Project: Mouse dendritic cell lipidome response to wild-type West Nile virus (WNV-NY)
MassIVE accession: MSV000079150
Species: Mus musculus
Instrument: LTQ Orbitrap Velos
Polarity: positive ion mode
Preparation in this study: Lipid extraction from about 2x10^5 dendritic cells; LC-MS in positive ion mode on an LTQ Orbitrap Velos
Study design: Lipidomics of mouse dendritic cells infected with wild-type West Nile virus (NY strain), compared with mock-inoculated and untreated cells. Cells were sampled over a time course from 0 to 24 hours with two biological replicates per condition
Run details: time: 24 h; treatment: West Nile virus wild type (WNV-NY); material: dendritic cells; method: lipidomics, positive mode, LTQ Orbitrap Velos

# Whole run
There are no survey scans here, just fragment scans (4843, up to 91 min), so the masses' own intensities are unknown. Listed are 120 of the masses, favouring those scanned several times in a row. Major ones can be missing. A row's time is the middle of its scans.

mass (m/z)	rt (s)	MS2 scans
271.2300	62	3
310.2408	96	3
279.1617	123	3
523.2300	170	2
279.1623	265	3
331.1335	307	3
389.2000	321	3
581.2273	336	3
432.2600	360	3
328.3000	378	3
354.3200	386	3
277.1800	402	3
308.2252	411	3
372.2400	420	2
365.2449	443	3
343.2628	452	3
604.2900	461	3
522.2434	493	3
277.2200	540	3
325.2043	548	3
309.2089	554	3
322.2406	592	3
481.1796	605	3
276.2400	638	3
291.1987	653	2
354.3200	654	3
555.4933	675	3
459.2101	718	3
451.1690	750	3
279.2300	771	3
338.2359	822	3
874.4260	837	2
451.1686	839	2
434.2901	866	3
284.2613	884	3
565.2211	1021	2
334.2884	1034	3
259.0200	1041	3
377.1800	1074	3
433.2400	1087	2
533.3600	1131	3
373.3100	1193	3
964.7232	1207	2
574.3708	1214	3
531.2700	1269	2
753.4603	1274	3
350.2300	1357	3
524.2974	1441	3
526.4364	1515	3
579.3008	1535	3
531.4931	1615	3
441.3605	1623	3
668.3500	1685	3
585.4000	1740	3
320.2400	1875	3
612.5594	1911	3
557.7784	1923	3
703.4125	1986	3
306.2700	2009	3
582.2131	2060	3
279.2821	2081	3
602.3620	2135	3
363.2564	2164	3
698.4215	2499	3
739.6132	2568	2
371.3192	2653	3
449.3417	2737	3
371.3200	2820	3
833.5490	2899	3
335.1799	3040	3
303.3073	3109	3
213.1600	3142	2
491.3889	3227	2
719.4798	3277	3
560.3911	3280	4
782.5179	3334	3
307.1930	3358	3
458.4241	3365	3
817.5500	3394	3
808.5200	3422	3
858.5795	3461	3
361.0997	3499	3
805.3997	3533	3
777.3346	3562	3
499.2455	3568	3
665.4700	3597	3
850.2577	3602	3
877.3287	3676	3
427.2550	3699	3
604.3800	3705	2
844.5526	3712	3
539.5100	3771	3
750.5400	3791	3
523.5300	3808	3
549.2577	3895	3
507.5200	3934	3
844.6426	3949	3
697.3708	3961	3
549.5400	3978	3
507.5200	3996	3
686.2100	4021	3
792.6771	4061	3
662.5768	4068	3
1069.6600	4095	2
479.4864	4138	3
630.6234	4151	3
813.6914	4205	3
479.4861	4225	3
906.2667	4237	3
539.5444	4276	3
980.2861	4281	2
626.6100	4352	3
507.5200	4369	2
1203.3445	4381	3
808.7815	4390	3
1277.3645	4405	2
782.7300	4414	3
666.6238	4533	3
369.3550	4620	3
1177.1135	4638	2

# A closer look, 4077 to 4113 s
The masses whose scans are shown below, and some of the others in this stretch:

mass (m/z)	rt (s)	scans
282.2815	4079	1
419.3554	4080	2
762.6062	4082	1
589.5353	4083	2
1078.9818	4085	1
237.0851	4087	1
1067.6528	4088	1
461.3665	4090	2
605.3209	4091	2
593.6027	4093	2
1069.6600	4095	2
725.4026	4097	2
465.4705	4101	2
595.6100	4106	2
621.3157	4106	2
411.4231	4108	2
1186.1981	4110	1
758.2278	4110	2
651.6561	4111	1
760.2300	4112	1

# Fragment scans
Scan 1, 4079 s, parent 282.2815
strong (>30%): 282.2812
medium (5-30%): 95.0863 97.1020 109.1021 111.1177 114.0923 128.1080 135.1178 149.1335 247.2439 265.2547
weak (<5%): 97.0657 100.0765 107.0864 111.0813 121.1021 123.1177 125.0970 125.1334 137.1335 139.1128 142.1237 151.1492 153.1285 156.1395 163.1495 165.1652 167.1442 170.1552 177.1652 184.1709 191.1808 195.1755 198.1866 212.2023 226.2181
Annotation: A weak lead: FA 18:1 amide, C18H35NO, [M+H]+. Estimated probability 0.53.
Peak formulas, by exact mass:
  95.0863 C7H11+
  97.0657 C6H9O+
  97.1020 C7H13+
  100.0765 C5H10NO+
  107.0864 C8H11+
  109.1021 C8H13+
  111.0813 C7H11O+
  111.1177 C8H15+
  114.0923 C6H12NO+
  121.1021 C9H13+
  123.1177 C9H15+
  125.0970 C8H13O+
  125.1334 C9H17+
  128.1080 C7H14NO+
  135.1178 C10H15+
  137.1335 C10H17+
  139.1128 C9H15O+
  142.1237 C8H16NO+
  149.1335 C11H17+
  151.1492 C11H19+
  153.1285 C10H17O+
  156.1395 C9H18NO+
  165.1652 C12H21+
  167.1442 C11H19O+
  170.1552 C10H20NO+
  184.1709 C11H22NO+ loss of C7H14
  195.1755 C13H23O+ loss of C5H13N
  198.1866 C12H24NO+ loss of C6H12
  212.2023 C13H26NO+ loss of C5H10
  226.2181 C14H28NO+ loss of C4H8
  247.2439 C18H31+ loss of H2O + NH3
  265.2547 C18H33O+ loss of NH3
  282.2812 precursor

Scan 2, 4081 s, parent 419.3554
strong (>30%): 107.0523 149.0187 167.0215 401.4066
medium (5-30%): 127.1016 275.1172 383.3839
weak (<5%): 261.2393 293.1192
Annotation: Composition C27H47O3+; not identified further. A better scan would help confirm this. Much of the strong signal is not assigned to this ion.

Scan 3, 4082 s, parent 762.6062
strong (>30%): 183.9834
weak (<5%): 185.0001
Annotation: Best ion formula, uncertain: C42H85NO8P+. Much of the strong signal is not assigned to this ion.

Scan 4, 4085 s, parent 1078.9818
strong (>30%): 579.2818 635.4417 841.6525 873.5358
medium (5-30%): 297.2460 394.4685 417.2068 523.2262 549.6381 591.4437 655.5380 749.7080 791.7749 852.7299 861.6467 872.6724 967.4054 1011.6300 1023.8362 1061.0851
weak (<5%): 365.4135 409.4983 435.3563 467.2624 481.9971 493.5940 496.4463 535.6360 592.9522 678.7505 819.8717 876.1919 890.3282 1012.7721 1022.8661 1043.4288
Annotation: Best ion formula, uncertain: C70H128NO6+. Much of the strong signal is not assigned to this ion.

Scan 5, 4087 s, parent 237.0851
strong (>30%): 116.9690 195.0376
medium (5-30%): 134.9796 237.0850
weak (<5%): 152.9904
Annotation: Probably not a sample metabolite as such: calcium adduct ion, CaC8H21O3S+. Estimated probability 0.93.

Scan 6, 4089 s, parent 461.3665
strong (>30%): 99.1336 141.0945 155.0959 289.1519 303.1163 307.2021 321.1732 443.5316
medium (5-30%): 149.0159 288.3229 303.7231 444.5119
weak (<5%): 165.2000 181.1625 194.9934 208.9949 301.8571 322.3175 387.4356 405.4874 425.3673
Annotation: Composition C29H49O4+; not identified further. A better scan would help confirm this. Much of the strong signal is not assigned to this ion.

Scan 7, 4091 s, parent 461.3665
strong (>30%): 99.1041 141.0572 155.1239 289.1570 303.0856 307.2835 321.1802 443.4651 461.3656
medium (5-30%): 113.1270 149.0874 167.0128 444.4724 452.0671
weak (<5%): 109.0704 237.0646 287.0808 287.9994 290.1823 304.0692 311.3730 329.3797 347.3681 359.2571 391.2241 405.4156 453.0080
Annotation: Composition C29H49O4+; not identified further. A better scan would help confirm this. Much of the strong signal is not assigned to this ion.

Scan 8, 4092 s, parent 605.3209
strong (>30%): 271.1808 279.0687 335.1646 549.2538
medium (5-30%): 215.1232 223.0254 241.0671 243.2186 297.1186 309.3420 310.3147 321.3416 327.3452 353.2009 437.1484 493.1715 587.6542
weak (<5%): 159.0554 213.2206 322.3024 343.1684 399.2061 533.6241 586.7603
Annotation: Composition C33H51O6P2+; not identified further. A better scan would help confirm this.

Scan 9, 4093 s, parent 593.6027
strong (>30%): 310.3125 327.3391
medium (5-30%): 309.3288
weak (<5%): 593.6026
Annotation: Likely CCCCCCCCCCCCCCCCCC(=O)NCCNC(=O)CCCCCCCCCCCCCCCCC or a close isomer (C38H76N2O2, [M+H]+). Estimated probability 0.75. Class: Fatty Acyls.
Peak formulas, by exact mass:
  309.3288 C20H41N2+
  310.3125 C20H40NO+
  327.3391 C20H43N2O+
  593.6026 precursor

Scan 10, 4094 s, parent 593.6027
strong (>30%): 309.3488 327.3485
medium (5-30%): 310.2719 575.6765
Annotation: Composition C38H77N2O2+; not identified further. A better scan would help confirm this.

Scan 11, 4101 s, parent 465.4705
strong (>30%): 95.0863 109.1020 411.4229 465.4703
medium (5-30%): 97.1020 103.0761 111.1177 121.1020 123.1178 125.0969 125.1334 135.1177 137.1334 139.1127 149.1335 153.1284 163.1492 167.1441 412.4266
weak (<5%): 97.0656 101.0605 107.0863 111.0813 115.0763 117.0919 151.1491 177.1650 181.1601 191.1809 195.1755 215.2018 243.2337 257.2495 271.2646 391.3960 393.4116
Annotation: Candidate ion formulas, none certain: C31H61O2+ 0.90. Assuming C31H61O2+: fragments: 411.4229 C27H55O2+, 393.4116 C27H53O+, 391.3960 C27H51O+, 271.2646 C17H35O2+, 243.2337 C15H31O2+, 215.2018 C13H27O2+, 195.1755 C13H23O+, 191.1809 C14H23+, 181.1601 C12H21O+, 177.1650 C13H21+, 167.1441 C11H19O+, 163.1492 C12H19+, 153.1284 C10H17O+, 151.1491 C11H19+, 149.1335 C11H17+, 139.1127 C9H15O+, 137.1334 C10H17+, 135.1177 C10H15+, 125.1334 C9H17+, 125.0969 C8H13O+, 123.1178 C9H15+, 121.1020 C9H13+, 117.0919 C6H13O2+, 115.0763 C6H11O2+, 111.1177 C8H15+, 111.0813 C7H11O+, 109.1020 C8H13+, 107.0863 C8H11+, 103.0761 C5H11O2+, 101.0605 C5H9O2+, 97.1020 C7H13+, 97.0656 C6H9O+, 95.0863 C7H11+. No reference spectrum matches.

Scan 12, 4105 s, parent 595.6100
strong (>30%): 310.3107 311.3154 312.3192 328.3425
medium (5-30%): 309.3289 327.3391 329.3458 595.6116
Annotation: Best ion formula, uncertain: C38H77N2O2+. The selected precursor is its M+2 isotope peak.

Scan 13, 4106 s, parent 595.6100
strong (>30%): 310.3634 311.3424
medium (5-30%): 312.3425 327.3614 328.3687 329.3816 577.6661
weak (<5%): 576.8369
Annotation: Best ion formula, uncertain: C38H77N2O2+. The selected precursor is its M+2 isotope peak.

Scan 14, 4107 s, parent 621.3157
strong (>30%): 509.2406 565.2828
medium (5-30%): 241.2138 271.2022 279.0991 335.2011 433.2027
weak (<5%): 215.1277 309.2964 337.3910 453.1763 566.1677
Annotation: Composition C33H51O7P2+; not identified further. A better scan would help confirm this.

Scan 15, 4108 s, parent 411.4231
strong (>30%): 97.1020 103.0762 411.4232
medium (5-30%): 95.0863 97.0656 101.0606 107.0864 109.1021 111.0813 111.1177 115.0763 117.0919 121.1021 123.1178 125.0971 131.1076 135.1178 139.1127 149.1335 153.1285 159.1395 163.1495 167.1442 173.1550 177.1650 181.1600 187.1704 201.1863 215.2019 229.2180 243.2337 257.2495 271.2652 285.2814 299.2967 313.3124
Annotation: Ion C27H55O2+, likely [M+H]+ of C27H54O2; structure open. Estimated probability 0.91.
Candidates for C27H54O2 [M+H]+, with the chance of each:
  Methyl hexacosanoate, CCCCCCCCCCCCCCCCCCCCCCCCCC(=O)OC (33%)
  3-methylbutyl docosanoate, CCCCCCCCCCCCCCCCCCCCCC(=O)OCCC(C)C (3%)
  not listed (64%)
Peak formulas, by exact mass:
  95.0863 C7H11+
  97.0656 C6H9O+
  97.1020 C7H13+
  101.0606 C5H9O2+
  103.0762 C5H11O2+
  107.0864 C8H11+
  109.1021 C8H13+
  111.0813 C7H11O+
  111.1177 C8H15+
  115.0763 C6H11O2+
  117.0919 C6H13O2+
  121.1021 C9H13+
  123.1178 C9H15+
  125.0971 C8H13O+
  131.1076 C7H15O2+
  135.1178 C10H15+
  139.1127 C9H15O+
  149.1335 C11H17+
  153.1285 C10H17O+
  159.1395 C9H19O2+
  163.1495 C12H19+
  167.1442 C11H19O+
  173.1550 C10H21O2+
  177.1650 C13H21+
  181.1600 C12H21O+
  187.1704 C11H23O2+
  201.1863 C12H25O2+
  215.2019 C13H27O2+
  229.2180 C14H29O2+
  243.2337 C15H31O2+
  257.2495 C16H33O2+
  271.2652 C17H35O2+
  285.2814 C18H37O2+
  299.2967 C19H39O2+
  313.3124 C20H41O2+ loss of C7H14
  411.4232 precursor

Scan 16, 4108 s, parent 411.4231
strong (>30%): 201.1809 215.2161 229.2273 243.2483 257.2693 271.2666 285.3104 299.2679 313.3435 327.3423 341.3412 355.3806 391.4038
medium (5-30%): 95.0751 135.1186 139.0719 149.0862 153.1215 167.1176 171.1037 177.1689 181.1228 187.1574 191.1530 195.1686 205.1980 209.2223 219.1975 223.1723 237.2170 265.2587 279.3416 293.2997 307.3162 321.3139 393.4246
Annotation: Best ion formula, uncertain: C27H55O2+. A better scan would help confirm this. Much of the strong signal is not assigned to this ion.

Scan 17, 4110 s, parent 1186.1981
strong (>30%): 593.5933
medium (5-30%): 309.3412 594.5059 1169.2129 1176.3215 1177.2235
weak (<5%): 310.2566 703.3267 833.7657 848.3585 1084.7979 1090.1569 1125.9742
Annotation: Best ion formula, uncertain: C76H153N4O4+. This ion alone may not settle the call. Much of the strong signal is not assigned to this ion.

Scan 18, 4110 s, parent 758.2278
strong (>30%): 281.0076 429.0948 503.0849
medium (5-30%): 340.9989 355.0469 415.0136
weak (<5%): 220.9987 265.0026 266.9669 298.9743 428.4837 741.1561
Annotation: Reads as siloxane background ion. A better scan would help confirm this. Estimated probability 0.93.

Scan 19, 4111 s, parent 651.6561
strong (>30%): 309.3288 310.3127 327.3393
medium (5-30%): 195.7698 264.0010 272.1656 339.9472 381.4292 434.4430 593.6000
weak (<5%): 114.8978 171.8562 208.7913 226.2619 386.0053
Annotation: Reads as inorganic or metal-containing ion. A better scan would help confirm this. Estimated probability 0.78.

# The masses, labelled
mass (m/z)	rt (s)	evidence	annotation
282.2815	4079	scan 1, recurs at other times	tentatively FA 18:1 amide, C18H35NO [M+H]+, usually a lab contaminant (perhaps background, or a peak's tail)
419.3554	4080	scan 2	probably C27H47O3+ (the spectrum may be mixed)
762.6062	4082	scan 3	tentatively C42H85NO8P+ (the spectrum may be mixed)
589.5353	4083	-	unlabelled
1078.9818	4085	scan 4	tentatively C70H128NO6+ (the spectrum may be mixed)
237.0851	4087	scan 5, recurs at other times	probably a calcium adduct ion (perhaps background, or a peak's tail)
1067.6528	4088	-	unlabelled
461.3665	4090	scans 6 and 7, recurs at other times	probably C29H49O4+ (the spectrum may be mixed) (perhaps background, or a peak's tail)
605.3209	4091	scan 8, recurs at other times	probably C33H51O6P2+ (perhaps background, or a peak's tail)
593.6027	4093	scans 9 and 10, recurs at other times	likely CCCCCCCCCCCCCCCCCC(=O)NCCNC(=O)CCCCCCCCCCCCCCCCC or an isomer, C38H76N2O2 [M+H]+, usually a lab contaminant (perhaps background, or a peak's tail)
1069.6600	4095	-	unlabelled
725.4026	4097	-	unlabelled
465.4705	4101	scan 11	unlabelled
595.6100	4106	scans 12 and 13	perhaps an isotope peak of C38H77N2O2+
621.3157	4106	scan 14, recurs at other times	probably C33H51O7P2+ (perhaps background, or a peak's tail)
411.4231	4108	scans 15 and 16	probably C27H54O2 [M+H]+
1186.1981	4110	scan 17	tentatively C76H153N4O4+ (the spectrum may be mixed)
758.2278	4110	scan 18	probably a siloxane background ion
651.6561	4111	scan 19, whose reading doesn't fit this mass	unlabelled
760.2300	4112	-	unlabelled